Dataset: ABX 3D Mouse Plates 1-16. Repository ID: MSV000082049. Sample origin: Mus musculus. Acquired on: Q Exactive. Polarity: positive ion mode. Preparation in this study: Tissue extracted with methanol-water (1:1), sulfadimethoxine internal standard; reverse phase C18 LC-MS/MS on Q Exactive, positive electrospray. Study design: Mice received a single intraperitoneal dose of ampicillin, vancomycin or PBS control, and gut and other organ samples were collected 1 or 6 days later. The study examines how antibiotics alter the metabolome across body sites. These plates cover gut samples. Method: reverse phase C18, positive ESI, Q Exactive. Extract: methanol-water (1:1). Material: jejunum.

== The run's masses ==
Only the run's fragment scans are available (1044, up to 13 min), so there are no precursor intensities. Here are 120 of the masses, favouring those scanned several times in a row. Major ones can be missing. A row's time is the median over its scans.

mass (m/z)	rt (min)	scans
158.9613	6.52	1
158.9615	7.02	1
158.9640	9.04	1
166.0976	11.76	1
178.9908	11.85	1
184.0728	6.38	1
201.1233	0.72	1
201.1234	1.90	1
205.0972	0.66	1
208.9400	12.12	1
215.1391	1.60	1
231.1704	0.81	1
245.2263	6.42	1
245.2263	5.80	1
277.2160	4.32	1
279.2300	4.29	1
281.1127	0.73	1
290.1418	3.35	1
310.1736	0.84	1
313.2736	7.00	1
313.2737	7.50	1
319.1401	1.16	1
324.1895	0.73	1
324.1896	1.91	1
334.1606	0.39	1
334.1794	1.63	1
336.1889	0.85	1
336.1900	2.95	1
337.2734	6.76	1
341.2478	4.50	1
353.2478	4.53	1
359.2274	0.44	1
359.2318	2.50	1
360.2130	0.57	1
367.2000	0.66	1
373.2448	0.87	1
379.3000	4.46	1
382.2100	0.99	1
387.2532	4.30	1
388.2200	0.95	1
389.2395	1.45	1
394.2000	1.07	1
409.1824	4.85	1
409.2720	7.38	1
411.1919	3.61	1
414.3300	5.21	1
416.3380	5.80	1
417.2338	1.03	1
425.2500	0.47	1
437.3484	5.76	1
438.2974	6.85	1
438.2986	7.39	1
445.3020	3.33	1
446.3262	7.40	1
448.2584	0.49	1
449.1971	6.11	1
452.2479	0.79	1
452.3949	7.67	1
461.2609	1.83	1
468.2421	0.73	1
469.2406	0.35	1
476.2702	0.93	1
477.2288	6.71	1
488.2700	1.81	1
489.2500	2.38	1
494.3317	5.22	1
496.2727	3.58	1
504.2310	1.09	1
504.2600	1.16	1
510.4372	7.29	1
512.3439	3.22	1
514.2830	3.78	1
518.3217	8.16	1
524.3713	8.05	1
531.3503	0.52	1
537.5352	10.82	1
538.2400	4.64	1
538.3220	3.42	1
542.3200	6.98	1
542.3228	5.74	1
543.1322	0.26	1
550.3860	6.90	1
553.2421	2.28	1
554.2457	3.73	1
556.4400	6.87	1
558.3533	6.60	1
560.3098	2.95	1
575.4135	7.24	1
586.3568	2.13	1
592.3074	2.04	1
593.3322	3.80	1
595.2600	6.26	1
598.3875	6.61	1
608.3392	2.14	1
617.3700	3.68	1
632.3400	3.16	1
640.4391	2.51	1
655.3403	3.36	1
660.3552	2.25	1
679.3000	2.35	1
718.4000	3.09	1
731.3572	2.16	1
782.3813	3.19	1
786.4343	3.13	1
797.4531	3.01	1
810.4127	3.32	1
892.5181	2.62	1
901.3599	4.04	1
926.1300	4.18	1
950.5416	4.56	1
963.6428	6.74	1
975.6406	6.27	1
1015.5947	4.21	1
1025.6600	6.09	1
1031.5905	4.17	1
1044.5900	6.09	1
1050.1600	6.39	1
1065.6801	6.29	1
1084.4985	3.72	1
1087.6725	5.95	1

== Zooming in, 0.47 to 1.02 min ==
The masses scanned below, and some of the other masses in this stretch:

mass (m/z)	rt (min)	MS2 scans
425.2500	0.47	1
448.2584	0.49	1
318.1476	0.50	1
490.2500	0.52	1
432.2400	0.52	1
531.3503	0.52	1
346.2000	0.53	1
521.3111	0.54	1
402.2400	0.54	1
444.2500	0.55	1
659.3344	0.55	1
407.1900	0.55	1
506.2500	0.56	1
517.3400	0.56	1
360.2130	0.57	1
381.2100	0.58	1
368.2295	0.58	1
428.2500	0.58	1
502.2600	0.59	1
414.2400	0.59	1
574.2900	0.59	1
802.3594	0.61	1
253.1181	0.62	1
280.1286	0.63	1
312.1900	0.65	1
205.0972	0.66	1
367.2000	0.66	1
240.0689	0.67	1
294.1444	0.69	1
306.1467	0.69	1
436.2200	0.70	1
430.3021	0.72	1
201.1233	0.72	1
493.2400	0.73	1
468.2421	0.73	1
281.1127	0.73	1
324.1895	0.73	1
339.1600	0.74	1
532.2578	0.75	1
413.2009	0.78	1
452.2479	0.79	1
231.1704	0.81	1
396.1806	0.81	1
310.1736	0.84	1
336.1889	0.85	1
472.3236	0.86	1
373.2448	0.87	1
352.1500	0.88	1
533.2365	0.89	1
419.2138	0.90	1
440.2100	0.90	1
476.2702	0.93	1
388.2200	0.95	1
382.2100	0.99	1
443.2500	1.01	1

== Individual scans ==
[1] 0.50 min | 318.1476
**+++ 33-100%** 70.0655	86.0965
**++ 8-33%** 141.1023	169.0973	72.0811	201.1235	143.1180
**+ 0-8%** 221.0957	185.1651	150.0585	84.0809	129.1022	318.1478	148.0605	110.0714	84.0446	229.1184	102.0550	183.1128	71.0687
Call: [M+H]+ of C13H23N3O4S; a weak lead is Pro-Ala-Met, CSCCC(NC(=O)C(C)NC(=O)C1CCCN1)C(=O)O or something close to it.
Assigned peaks:
- 70.0655 C4H8N+
- 72.0811 C4H10N+
- 84.0809 C5H10N+
- 86.0965 C5H12N+
- 141.1023 C7H13N2O+
- 143.1180 C7H15N2O+
- 148.0605 C5H10NO4+
- 150.0585 C5H12NO2S+
- 169.0973 C8H13N2O2+
- 185.1651 C10H21N2O+
- 201.1235 C9H17N2O3+
- 221.0957 C8H17N2O3S+ (C5H7NO lost)
- 318.1478 precursor

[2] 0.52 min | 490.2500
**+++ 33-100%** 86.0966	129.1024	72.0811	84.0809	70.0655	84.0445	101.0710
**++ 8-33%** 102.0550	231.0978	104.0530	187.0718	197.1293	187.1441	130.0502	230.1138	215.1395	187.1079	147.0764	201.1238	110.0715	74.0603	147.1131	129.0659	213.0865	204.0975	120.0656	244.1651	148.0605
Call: Ion formula probably C20H36N5O9+. A better scan would help confirm this.
Assigned peaks:
- 70.0655 C4H8N+
- 72.0811 C4H10N+
- 74.0603 C3H8NO+
- 84.0445 C4H6NO+
- 84.0809 C5H10N+
- 86.0966 C5H12N+
- 101.0710 C4H9N2O+
- 102.0550 C4H8NO2+
- 110.0715 C5H8N3+
- 120.0656 C4H10NO3+
- 129.0659 C5H9N2O2+
- 130.0502 C5H8NO3+
- 147.0764 C5H11N2O3+
- 147.1131 C6H15N2O2+
- 148.0605 C5H10NO4+
- 187.0718 C7H11N2O4+
- 187.1079 C8H15N2O3+
- 187.1441 C9H19N2O2+
- 197.1293 C10H17N2O2+
- 201.1238 C9H17N2O3+
- 204.0975 C7H14N3O4+
- 213.0865 C9H13N2O4+
- 215.1395 C10H19N2O3+
- 230.1138 C9H16N3O4+
- 231.0978 C9H15N2O5+
- 244.1651 C11H22N3O3+

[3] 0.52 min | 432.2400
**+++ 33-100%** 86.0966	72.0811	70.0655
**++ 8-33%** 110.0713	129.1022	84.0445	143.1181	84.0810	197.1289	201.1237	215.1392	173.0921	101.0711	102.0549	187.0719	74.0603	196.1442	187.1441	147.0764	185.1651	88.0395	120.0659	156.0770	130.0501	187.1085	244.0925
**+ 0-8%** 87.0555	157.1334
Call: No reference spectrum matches. No confident formula. Fragments with one fitting formula: 173.0921 C7H13N2O3+, 156.0770 C6H10N3O2+, 147.0764 C5H11N2O3+, 143.1181 C7H15N2O+, 130.0501 C5H8NO3+, 120.0659 C4H10NO3+, 110.0713 C5H8N3+, 102.0549 C4H8NO2+, 101.0711 C4H9N2O+, 88.0395 C3H6NO2+, 87.0555 C3H7N2O+, 86.0966 C5H12N+, 84.0810 C5H10N+, 84.0445 C4H6NO+, 74.0603 C3H8NO+, 72.0811 C4H10N+, 70.0655 C4H8N+. Often a marker: 110.0713 (histidine immonium), 86.0966 (leucine or isoleucine immonium), 84.0810 (lysine or pipecolate immonium); isomers are possible.

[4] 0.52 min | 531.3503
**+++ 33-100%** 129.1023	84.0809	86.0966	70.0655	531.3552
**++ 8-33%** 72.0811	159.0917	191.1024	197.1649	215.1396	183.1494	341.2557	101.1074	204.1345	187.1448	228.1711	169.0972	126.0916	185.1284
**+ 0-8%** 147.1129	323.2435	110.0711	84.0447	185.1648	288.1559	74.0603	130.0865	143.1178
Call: Likely formula C24H46N6O7 ([M+H]+, ion C24H47N6O7+).
Assigned peaks:
- 70.0655 C4H8N+
- 72.0811 C4H10N+
- 74.0603 C3H8NO+
- 84.0447 C4H6NO+
- 84.0809 C5H10N+
- 86.0966 C5H12N+
- 101.1074 C5H13N2+
- 110.0711 C5H8N3+
- 126.0916 C7H12NO+
- 130.0865 C6H12NO2+
- 143.1178 C7H15N2O+
- 147.1129 C6H15N2O2+
- 159.0917 C10H11N2+
- 169.0972 C8H13N2O2+
- 183.1494 C10H19N2O+
- 185.1284 C9H17N2O2+
- 185.1648 C10H21N2O+
- 187.1448 C9H19N2O2+
- 191.1024 C7H15N2O4+
- 197.1649 C11H21N2O+
- 204.1345 C8H18N3O3+
- 215.1396 C10H19N2O3+
- 228.1711 C11H22N3O2+
- 288.1559 C12H22N3O5+
- 341.2557 C17H33N4O3+
- 531.3552 precursor

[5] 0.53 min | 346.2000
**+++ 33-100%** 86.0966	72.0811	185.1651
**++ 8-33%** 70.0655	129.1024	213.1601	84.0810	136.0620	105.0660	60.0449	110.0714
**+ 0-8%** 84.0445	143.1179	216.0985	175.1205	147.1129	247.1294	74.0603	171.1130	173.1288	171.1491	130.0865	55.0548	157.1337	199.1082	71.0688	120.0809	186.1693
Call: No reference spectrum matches. No confident formula. Fragments with one fitting formula: 171.1130 C8H15N2O2+, 147.1129 C6H15N2O2+, 143.1179 C7H15N2O+, 136.0620 C5H6N5+, 110.0714 C5H8N3+, 105.0660 C3H9N2O2+, 86.0966 C5H12N+, 84.0810 C5H10N+, 84.0445 C4H6NO+, 74.0603 C3H8NO+, 72.0811 C4H10N+, 70.0655 C4H8N+, 60.0449 C2H6NO+. Often a marker: 86.0966 (leucine or isoleucine immonium), 70.0655 (proline immonium); isomers are possible.

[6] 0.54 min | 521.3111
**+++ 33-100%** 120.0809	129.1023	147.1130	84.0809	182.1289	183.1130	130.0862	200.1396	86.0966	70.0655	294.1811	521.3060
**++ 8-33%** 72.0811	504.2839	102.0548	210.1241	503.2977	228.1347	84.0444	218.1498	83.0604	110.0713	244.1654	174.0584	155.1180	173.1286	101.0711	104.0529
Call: Likely formula C25H40N6O6 ([M+H]+, ion C25H41N6O6+).
Possible structures for C25H40N6O6 [M+H]+ (probability):
- CC(C)C(NC(=O)C(N)CCC(N)=O)C(=O)NC(Cc1ccccc1)C(=O)NC(CCCCN)C(=O)O (in silico) 0.22
- other 0.78
Assigned peaks:
- 70.0655 C4H8N+
- 72.0811 C4H10N+
- 83.0604 C4H7N2+
- 84.0444 C4H6NO+
- 84.0809 C5H10N+
- 86.0966 C5H12N+
- 101.0711 C4H9N2O+
- 102.0548 C4H8NO2+
- 110.0713 C5H8N3+
- 120.0809 C8H10N+
- 130.0862 C6H12NO2+
- 147.1130 C6H15N2O2+
- 155.1180 C8H15N2O+
- 173.1286 C8H17N2O2+
- 182.1289 C9H16N3O+
- 183.1130 C9H15N2O2+
- 200.1396 C9H18N3O2+
- 210.1241 C10H16N3O2+
- 218.1498 C9H20N3O3+
- 228.1347 C10H18N3O3+
- 244.1654 C11H22N3O3+
- 294.1811 C15H24N3O3+
- 503.2977 C25H39N6O5+ (H2O lost)
- 504.2839 C25H38N5O6+ (NH3 lost)
- 521.3060 precursor

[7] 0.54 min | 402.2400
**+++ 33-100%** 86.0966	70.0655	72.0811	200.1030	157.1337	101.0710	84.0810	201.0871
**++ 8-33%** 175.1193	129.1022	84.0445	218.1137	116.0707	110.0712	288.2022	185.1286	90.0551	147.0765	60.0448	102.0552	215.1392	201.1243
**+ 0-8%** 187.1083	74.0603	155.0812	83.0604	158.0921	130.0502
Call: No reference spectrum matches. No confident formula. Fragments with one fitting formula: 158.0921 C6H12N3O2+, 157.1337 C8H17N2O+, 147.0765 C5H11N2O3+, 130.0502 C5H8NO3+, 116.0707 C5H10NO2+, 110.0712 C5H8N3+, 102.0552 C4H8NO2+, 101.0710 C4H9N2O+, 90.0551 C3H8NO2+, 86.0966 C5H12N+, 84.0810 C5H10N+, 84.0445 C4H6NO+, 83.0604 C4H7N2+, 74.0603 C3H8NO+, 72.0811 C4H10N+, 70.0655 C4H8N+, 60.0448 C2H6NO+. Often a marker: 110.0712 (histidine immonium), 86.0966 (leucine or isoleucine immonium), 84.0810 (lysine or pipecolate immonium); isomers are possible.

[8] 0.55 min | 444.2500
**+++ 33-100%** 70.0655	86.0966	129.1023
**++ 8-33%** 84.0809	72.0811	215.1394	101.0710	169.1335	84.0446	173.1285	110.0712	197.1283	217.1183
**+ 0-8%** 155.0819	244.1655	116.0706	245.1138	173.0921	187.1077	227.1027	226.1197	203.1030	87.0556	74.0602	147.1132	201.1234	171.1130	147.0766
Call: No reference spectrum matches. Tentative formulas, best first: C24H34N3O5+ 0.24. Fragments with one fitting formula: 173.1285 C8H17N2O2+, 173.0921 C7H13N2O3+, 171.1130 C8H15N2O2+, 169.1335 C9H17N2O+, 155.0819 C7H11N2O2+, 147.1132 C6H15N2O2+, 147.0766 C5H11N2O3+, 116.0706 C5H10NO2+, 110.0712 C5H8N3+, 101.0710 C4H9N2O+, 87.0556 C3H7N2O+, 86.0966 C5H12N+, 84.0809 C5H10N+, 84.0446 C4H6NO+, 74.0602 C3H8NO+, 72.0811 C4H10N+, 70.0655 C4H8N+. Often a marker: 86.0966 (leucine or isoleucine immonium), 84.0809 (lysine or pipecolate immonium), 70.0655 (proline immonium); isomers are possible.

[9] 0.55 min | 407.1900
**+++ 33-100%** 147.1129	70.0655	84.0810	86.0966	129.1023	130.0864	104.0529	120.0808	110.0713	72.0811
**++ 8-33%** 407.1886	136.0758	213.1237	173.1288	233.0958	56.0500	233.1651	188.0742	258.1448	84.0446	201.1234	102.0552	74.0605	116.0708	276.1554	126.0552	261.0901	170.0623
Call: Ion formula probably C17H28N4NaO6+. Another ion of the same compound would help confirm this.
Assigned peaks:
- 56.0500 C3H6N+
- 70.0655 C4H8N+
- 72.0811 C4H10N+
- 74.0605 C3H8NO+
- 84.0446 C4H6NO+
- 84.0810 C5H10N+
- 86.0966 C5H12N+
- 102.0552 C4H8NO2+
- 110.0713 C5H8N3+
- 116.0708 C5H10NO2+
- 120.0808 C8H10N+
- 126.0552 C6H8NO2+
- 130.0864 C6H12NO2+
- 136.0758 C8H10NO+
- 147.1129 C6H15N2O2+
- 173.1288 C8H17N2O2+
- 201.1234 C9H17N2O3+
- 213.1237 C10H17N2O3+
- 233.1651 C14H21N2O+
- 258.1448 C11H20N3O4+
- 276.1554 C11H22N3O5+
- 407.1886 precursor

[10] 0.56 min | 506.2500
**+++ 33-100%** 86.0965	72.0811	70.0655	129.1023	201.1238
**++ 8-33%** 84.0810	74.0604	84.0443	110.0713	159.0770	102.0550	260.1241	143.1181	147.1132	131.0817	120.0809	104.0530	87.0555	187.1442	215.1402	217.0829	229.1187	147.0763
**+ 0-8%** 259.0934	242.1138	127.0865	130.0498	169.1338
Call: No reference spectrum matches. Tentative formulas, best first: C25H36N3O8+ 0.39. Fragments with one fitting formula: 169.1338 C9H17N2O+, 159.0770 C6H11N2O3+, 147.1132 C6H15N2O2+, 147.0763 C5H11N2O3+, 143.1181 C7H15N2O+, 131.0817 C5H11N2O2+, 130.0498 C5H8NO3+, 127.0865 C6H11N2O+, 120.0809 C8H10N+, 110.0713 C5H8N3+, 102.0550 C4H8NO2+, 87.0555 C3H7N2O+, 86.0965 C5H12N+, 84.0810 C5H10N+, 84.0443 C4H6NO+, 74.0604 C3H8NO+, 72.0811 C4H10N+, 70.0655 C4H8N+. Often a marker: 110.0713 (histidine immonium), 86.0965 (leucine or isoleucine immonium), 84.0810 (lysine or pipecolate immonium); isomers are possible.

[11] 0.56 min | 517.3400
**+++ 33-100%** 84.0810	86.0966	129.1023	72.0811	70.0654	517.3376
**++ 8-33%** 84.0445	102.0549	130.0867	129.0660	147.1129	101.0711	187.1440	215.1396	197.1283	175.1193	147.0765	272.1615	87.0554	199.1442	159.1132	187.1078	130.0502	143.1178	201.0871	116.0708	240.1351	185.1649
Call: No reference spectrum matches. No confident formula. Fragments with one fitting formula: 159.1132 C7H15N2O2+, 147.1129 C6H15N2O2+, 147.0765 C5H11N2O3+, 143.1178 C7H15N2O+, 130.0867 C6H12NO2+, 130.0502 C5H8NO3+, 129.0660 C5H9N2O2+, 116.0708 C5H10NO2+, 102.0549 C4H8NO2+, 101.0711 C4H9N2O+, 87.0554 C3H7N2O+, 86.0966 C5H12N+, 84.0810 C5H10N+, 84.0445 C4H6NO+, 72.0811 C4H10N+, 70.0654 C4H8N+. Often a marker: 86.0966 (leucine or isoleucine immonium), 84.0810 (lysine or pipecolate immonium), 84.0445 (glutamate or glutamine fragment); isomers are possible.

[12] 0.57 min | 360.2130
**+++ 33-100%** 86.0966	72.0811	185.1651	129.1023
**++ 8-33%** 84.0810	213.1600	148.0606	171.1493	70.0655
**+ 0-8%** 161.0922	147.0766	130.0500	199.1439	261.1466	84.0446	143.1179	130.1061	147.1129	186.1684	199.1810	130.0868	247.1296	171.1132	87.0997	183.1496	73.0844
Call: Likely formula C16H29N3O6 ([M+H]+, ion C16H30N3O6+).
Possible structures for C16H29N3O6 [M+H]+ (probability):
- Val-Ile-Glu, CCC(C)C(NC(=O)C(N)C(C)C)C(=O)NC(CCC(=O)O)C(=O)O 0.06
- Leu-Val-Glu, CC(C)CC(N)C(=O)NC(C(=O)NC(CCC(=O)O)C(=O)O)C(C)C 0.04
- Ile-Val-Glu, CCC(C)C(N)C(=O)NC(C(=O)NC(CCC(=O)O)C(=O)O)C(C)C 0.04
- other 0.86
Assigned peaks:
- 70.0655 C4H8N+
- 72.0811 C4H10N+
- 84.0446 C4H6NO+
- 84.0810 C5H10N+
- 86.0966 C5H12N+
- 130.0500 C5H8NO3+
- 143.1179 C7H15N2O+
- 147.0766 C5H11N2O3+
- 148.0606 C5H10NO4+
- 161.0922 C6H13N2O3+
- 171.1493 C9H19N2O+
- 185.1651 C10H21N2O+
- 199.1439 C10H19N2O2+
- 213.1600 C11H21N2O2+

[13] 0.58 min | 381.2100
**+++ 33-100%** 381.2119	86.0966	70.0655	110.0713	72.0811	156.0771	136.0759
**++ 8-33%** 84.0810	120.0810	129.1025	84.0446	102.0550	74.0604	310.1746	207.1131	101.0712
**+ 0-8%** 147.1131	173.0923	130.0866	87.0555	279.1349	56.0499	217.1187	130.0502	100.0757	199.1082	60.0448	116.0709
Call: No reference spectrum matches. No confident formula. Fragments with one fitting formula: 173.0923 C7H13N2O3+, 156.0771 C6H10N3O2+, 147.1131 C6H15N2O2+, 136.0759 C8H10NO+, 130.0866 C6H12NO2+, 120.0810 C8H10N+, 110.0713 C5H8N3+, 102.0550 C4H8NO2+, 101.0712 C4H9N2O+, 87.0555 C3H7N2O+, 86.0966 C5H12N+, 84.0810 C5H10N+, 84.0446 C4H6NO+, 74.0604 C3H8NO+, 72.0811 C4H10N+, 70.0655 C4H8N+, 56.0499 C3H6N+. Often a marker: 136.0759 (tyrosine immonium), 120.0810 (phenylalanine immonium), 110.0713 (histidine immonium); isomers are possible.

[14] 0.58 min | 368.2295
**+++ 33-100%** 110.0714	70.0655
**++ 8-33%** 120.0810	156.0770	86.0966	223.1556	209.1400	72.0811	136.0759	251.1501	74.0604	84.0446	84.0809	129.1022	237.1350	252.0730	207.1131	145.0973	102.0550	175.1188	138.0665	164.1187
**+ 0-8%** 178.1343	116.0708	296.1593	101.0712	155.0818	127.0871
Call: [M+H]+ of C17H29N5O4; a weak lead is CC(C)CC(N)C(=O)NC(Cc1cnc[nH]1)C(=O)NC(C(=O)O)C(C)C or something close to it.
Assigned peaks:
- 70.0655 C4H8N+
- 72.0811 C4H10N+
- 74.0604 C3H8NO+
- 84.0446 C4H6NO+
- 84.0809 C5H10N+
- 86.0966 C5H12N+
- 101.0712 C4H9N2O+
- 102.0550 C4H8NO2+
- 110.0714 C5H8N3+
- 116.0708 C5H10NO2+
- 120.0810 C8H10N+
- 127.0871 C6H11N2O+
- 136.0759 C8H10NO+
- 138.0665 C6H8N3O+
- 145.0973 C6H13N2O2+
- 155.0818 C7H11N2O2+
- 156.0770 C6H10N3O2+
- 164.1187 C9H14N3+
- 175.1188 C6H15N4O2+
- 178.1343 C10H16N3+
- 207.1131 C11H15N2O2+
- 209.1400 C10H17N4O+
- 223.1556 C11H19N4O+
- 237.1350 C11H17N4O2+
- 251.1501 C12H19N4O2+

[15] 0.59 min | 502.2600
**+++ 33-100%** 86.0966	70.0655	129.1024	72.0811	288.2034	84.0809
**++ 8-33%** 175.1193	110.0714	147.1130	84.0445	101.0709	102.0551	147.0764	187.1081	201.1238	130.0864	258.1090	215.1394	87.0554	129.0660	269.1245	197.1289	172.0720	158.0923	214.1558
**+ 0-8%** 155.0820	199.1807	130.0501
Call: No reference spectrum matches. No confident formula. Fragments with one fitting formula: 158.0923 C6H12N3O2+, 155.0820 C7H11N2O2+, 147.1130 C6H15N2O2+, 147.0764 C5H11N2O3+, 130.0864 C6H12NO2+, 130.0501 C5H8NO3+, 129.0660 C5H9N2O2+, 110.0714 C5H8N3+, 102.0551 C4H8NO2+, 101.0709 C4H9N2O+, 87.0554 C3H7N2O+, 86.0966 C5H12N+, 84.0809 C5H10N+, 84.0445 C4H6NO+, 72.0811 C4H10N+, 70.0655 C4H8N+. Often a marker: 110.0714 (histidine immonium), 86.0966 (leucine or isoleucine immonium), 84.0809 (lysine or pipecolate immonium); isomers are possible.

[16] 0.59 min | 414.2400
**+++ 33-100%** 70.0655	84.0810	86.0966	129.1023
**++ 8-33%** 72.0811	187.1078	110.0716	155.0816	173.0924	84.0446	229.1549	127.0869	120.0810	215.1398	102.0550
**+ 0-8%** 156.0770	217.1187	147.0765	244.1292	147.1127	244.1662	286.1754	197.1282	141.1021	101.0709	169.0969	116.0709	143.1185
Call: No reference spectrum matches. Tentative formulas, best first: C23H32N3O4+ 0.09. Fragments with one fitting formula: 173.0924 C7H13N2O3+, 156.0770 C6H10N3O2+, 155.0816 C7H11N2O2+, 147.1127 C6H15N2O2+, 147.0765 C5H11N2O3+, 127.0869 C6H11N2O+, 120.0810 C8H10N+, 102.0550 C4H8NO2+, 86.0966 C5H12N+, 84.0810 C5H10N+, 84.0446 C4H6NO+, 72.0811 C4H10N+, 70.0655 C4H8N+. Often a marker: 86.0966 (leucine or isoleucine immonium), 84.0810 (lysine or pipecolate immonium), 70.0655 (proline immonium); isomers are possible.

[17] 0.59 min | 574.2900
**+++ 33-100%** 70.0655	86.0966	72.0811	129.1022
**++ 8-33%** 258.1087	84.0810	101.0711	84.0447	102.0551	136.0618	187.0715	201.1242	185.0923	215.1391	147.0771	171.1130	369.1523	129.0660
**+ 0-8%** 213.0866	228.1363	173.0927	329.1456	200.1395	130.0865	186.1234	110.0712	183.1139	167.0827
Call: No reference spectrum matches. No confident formula. Fragments with one fitting formula: 171.1130 C8H15N2O2+, 136.0618 C5H6N5+, 130.0865 C6H12NO2+, 129.0660 C5H9N2O2+, 110.0712 C5H8N3+, 102.0551 C4H8NO2+, 101.0711 C4H9N2O+, 86.0966 C5H12N+, 84.0810 C5H10N+, 84.0447 C4H6NO+, 72.0811 C4H10N+, 70.0655 C4H8N+. Often a marker: 136.0618 (protonated adenine), 86.0966 (leucine or isoleucine immonium), 84.0810 (lysine or pipecolate immonium); isomers are possible.

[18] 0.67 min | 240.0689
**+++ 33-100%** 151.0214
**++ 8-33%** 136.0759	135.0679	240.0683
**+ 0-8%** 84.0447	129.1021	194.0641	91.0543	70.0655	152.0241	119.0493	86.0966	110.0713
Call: Likely formula C11H13NO3S ([M+H]+, ion C11H14NO3S+). Likely class: Carboxylic acids and derivatives.
Possible structures for C11H13NO3S [M+H]+ (probability):
- O=C(O)C1CSC(Cc2ccc(O)cc2)N1 (in silico) 0.17
- other 0.83
Assigned peaks:
- 70.0655 C4H8N+
- 84.0447 C4H6NO+
- 91.0543 C7H7+
- 135.0679 C8H9NO+•
- 136.0759 C8H10NO+
- 151.0214 C8H7OS+ (C3H7NO2 lost)
- 194.0641 C10H12NOS+ (CH2O2 lost)
- 240.0683 precursor

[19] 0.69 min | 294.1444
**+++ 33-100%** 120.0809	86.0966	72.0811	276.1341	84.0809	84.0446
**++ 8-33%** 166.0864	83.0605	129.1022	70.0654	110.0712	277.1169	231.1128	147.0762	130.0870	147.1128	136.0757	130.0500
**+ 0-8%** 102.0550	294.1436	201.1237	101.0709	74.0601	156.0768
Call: The ion is C14H20N3O4+. Likely class: Carboxylic acids and derivatives.
Assigned peaks:
- 70.0654 C4H8N+
- 72.0811 C4H10N+
- 83.0605 C4H7N2+
- 84.0446 C4H6NO+
- 84.0809 C5H10N+
- 86.0966 C5H12N+
- 102.0550 C4H8NO2+
- 110.0712 C5H8N3+
- 120.0809 C8H10N+
- 130.0500 C5H8NO3+
- 130.0870 C6H12NO2+
- 136.0757 C8H10NO+
- 147.0762 C5H11N2O3+
- 147.1128 C6H15N2O2+
- 166.0864 C9H12NO2+
- 201.1237 C9H17N2O3+ (C5H3NO lost)
- 231.1128 C13H15N2O2+ (CH5NO2 lost)
- 276.1341 C14H18N3O3+ (H2O lost)
- 294.1436 precursor

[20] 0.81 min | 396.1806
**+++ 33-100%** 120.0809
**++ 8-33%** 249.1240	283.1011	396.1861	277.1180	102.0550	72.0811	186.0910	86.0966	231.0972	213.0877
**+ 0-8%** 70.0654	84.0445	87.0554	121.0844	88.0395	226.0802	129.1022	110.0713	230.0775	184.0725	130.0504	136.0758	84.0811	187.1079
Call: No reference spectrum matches. Tentative formulas, best first: C15H30N3O7S+ 0.08. Fragments with one fitting formula: 120.0809 C8H10N+, 102.0550 C4H8NO2+, 86.0966 C5H12N+, 84.0445 C4H6NO+, 72.0811 C4H10N+, 70.0654 C4H8N+. Often a marker: 120.0809 (phenylalanine immonium); isomers are possible.

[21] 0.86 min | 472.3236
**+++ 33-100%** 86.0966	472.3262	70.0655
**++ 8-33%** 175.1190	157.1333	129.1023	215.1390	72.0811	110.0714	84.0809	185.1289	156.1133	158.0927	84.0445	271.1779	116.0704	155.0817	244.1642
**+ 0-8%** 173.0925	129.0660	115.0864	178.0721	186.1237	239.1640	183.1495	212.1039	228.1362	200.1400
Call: Likely formula C21H41N7O5 ([M+H]+, ion C21H42N7O5+).
Assigned peaks:
- 70.0655 C4H8N+
- 72.0811 C4H10N+
- 84.0445 C4H6NO+
- 84.0809 C5H10N+
- 86.0966 C5H12N+
- 110.0714 C5H8N3+
- 115.0864 C5H11N2O+
- 116.0704 C5H10NO2+
- 129.0660 C5H9N2O2+
- 155.0817 C7H11N2O2+
- 156.1133 C7H14N3O+
- 157.1333 C8H17N2O+
- 158.0927 C6H12N3O2+
- 173.0925 C7H13N2O3+
- 175.1190 C6H15N4O2+
- 185.1289 C9H17N2O2+
- 215.1390 C10H19N2O3+
- 472.3262 precursor

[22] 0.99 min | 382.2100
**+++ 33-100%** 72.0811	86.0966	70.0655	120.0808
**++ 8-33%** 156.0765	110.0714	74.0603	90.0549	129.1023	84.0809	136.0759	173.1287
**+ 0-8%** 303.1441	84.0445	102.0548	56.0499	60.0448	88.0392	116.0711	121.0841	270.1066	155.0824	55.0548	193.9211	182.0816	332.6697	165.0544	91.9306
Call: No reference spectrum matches. No confident formula. Fragments with one fitting formula: 173.1287 C8H17N2O2+, 156.0765 C6H10N3O2+, 136.0759 C8H10NO+, 120.0808 C8H10N+, 110.0714 C5H8N3+, 102.0548 C4H8NO2+, 90.0549 C3H8NO2+, 86.0966 C5H12N+, 84.0809 C5H10N+, 84.0445 C4H6NO+, 74.0603 C3H8NO+, 72.0811 C4H10N+, 70.0655 C4H8N+, 60.0448 C2H6NO+, 56.0499 C3H6N+. Often a marker: 120.0808 (phenylalanine immonium), 110.0714 (histidine immonium), 86.0966 (leucine or isoleucine immonium); isomers are possible.

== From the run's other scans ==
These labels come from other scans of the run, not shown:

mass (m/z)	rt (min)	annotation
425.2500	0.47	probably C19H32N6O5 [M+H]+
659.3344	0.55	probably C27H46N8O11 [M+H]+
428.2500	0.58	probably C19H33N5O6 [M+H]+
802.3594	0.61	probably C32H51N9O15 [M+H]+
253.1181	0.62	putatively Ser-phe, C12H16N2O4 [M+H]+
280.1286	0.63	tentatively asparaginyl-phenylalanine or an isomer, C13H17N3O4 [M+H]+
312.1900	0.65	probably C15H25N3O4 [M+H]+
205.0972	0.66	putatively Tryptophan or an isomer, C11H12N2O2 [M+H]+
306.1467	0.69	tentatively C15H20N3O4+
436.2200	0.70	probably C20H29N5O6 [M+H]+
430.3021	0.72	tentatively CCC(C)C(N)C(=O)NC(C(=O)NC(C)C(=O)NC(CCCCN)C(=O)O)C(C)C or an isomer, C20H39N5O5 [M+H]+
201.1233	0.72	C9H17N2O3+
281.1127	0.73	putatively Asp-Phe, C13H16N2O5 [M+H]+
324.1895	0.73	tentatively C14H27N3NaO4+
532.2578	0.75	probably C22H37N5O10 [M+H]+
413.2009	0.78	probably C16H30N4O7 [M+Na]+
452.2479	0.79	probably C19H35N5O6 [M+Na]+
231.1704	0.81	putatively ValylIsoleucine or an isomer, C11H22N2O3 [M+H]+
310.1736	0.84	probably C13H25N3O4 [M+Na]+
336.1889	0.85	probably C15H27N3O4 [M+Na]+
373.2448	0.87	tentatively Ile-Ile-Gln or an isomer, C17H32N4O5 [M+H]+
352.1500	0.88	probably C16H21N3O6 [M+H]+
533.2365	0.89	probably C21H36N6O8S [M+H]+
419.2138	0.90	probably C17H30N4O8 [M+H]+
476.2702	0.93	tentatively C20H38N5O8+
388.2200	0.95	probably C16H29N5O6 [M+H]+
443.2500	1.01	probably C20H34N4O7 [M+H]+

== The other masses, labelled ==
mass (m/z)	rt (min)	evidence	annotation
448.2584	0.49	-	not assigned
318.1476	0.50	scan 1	tentatively Pro-Ala-Met or an isomer, C13H23N3O4S [M+H]+
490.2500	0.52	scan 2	tentatively C20H36N5O9+
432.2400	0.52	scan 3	not assigned
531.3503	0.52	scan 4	probably C24H46N6O7 [M+H]+
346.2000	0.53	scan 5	not assigned
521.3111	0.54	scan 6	probably C25H40N6O6 [M+H]+
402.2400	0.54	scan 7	not assigned
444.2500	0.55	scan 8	not assigned
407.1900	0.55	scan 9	tentatively C17H28N4NaO6+
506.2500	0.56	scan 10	not assigned
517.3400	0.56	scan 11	not assigned
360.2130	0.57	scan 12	probably C16H29N3O6 [M+H]+
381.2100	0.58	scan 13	not assigned
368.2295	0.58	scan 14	tentatively CC(C)CC(N)C(=O)NC(Cc1cnc[nH]1)C(=O)NC(C(=O)O)C(C)C or an isomer, C17H29N5O4 [M+H]+
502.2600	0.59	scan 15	not assigned
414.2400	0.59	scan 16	not assigned
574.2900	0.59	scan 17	not assigned
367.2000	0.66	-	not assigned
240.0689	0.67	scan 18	probably C11H13NO3S [M+H]+
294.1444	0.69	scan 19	C14H20N3O4+
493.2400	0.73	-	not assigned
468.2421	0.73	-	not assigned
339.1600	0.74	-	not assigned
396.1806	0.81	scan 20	not assigned
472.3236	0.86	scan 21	probably C21H41N7O5 [M+H]+
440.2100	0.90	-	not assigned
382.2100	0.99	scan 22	not assigned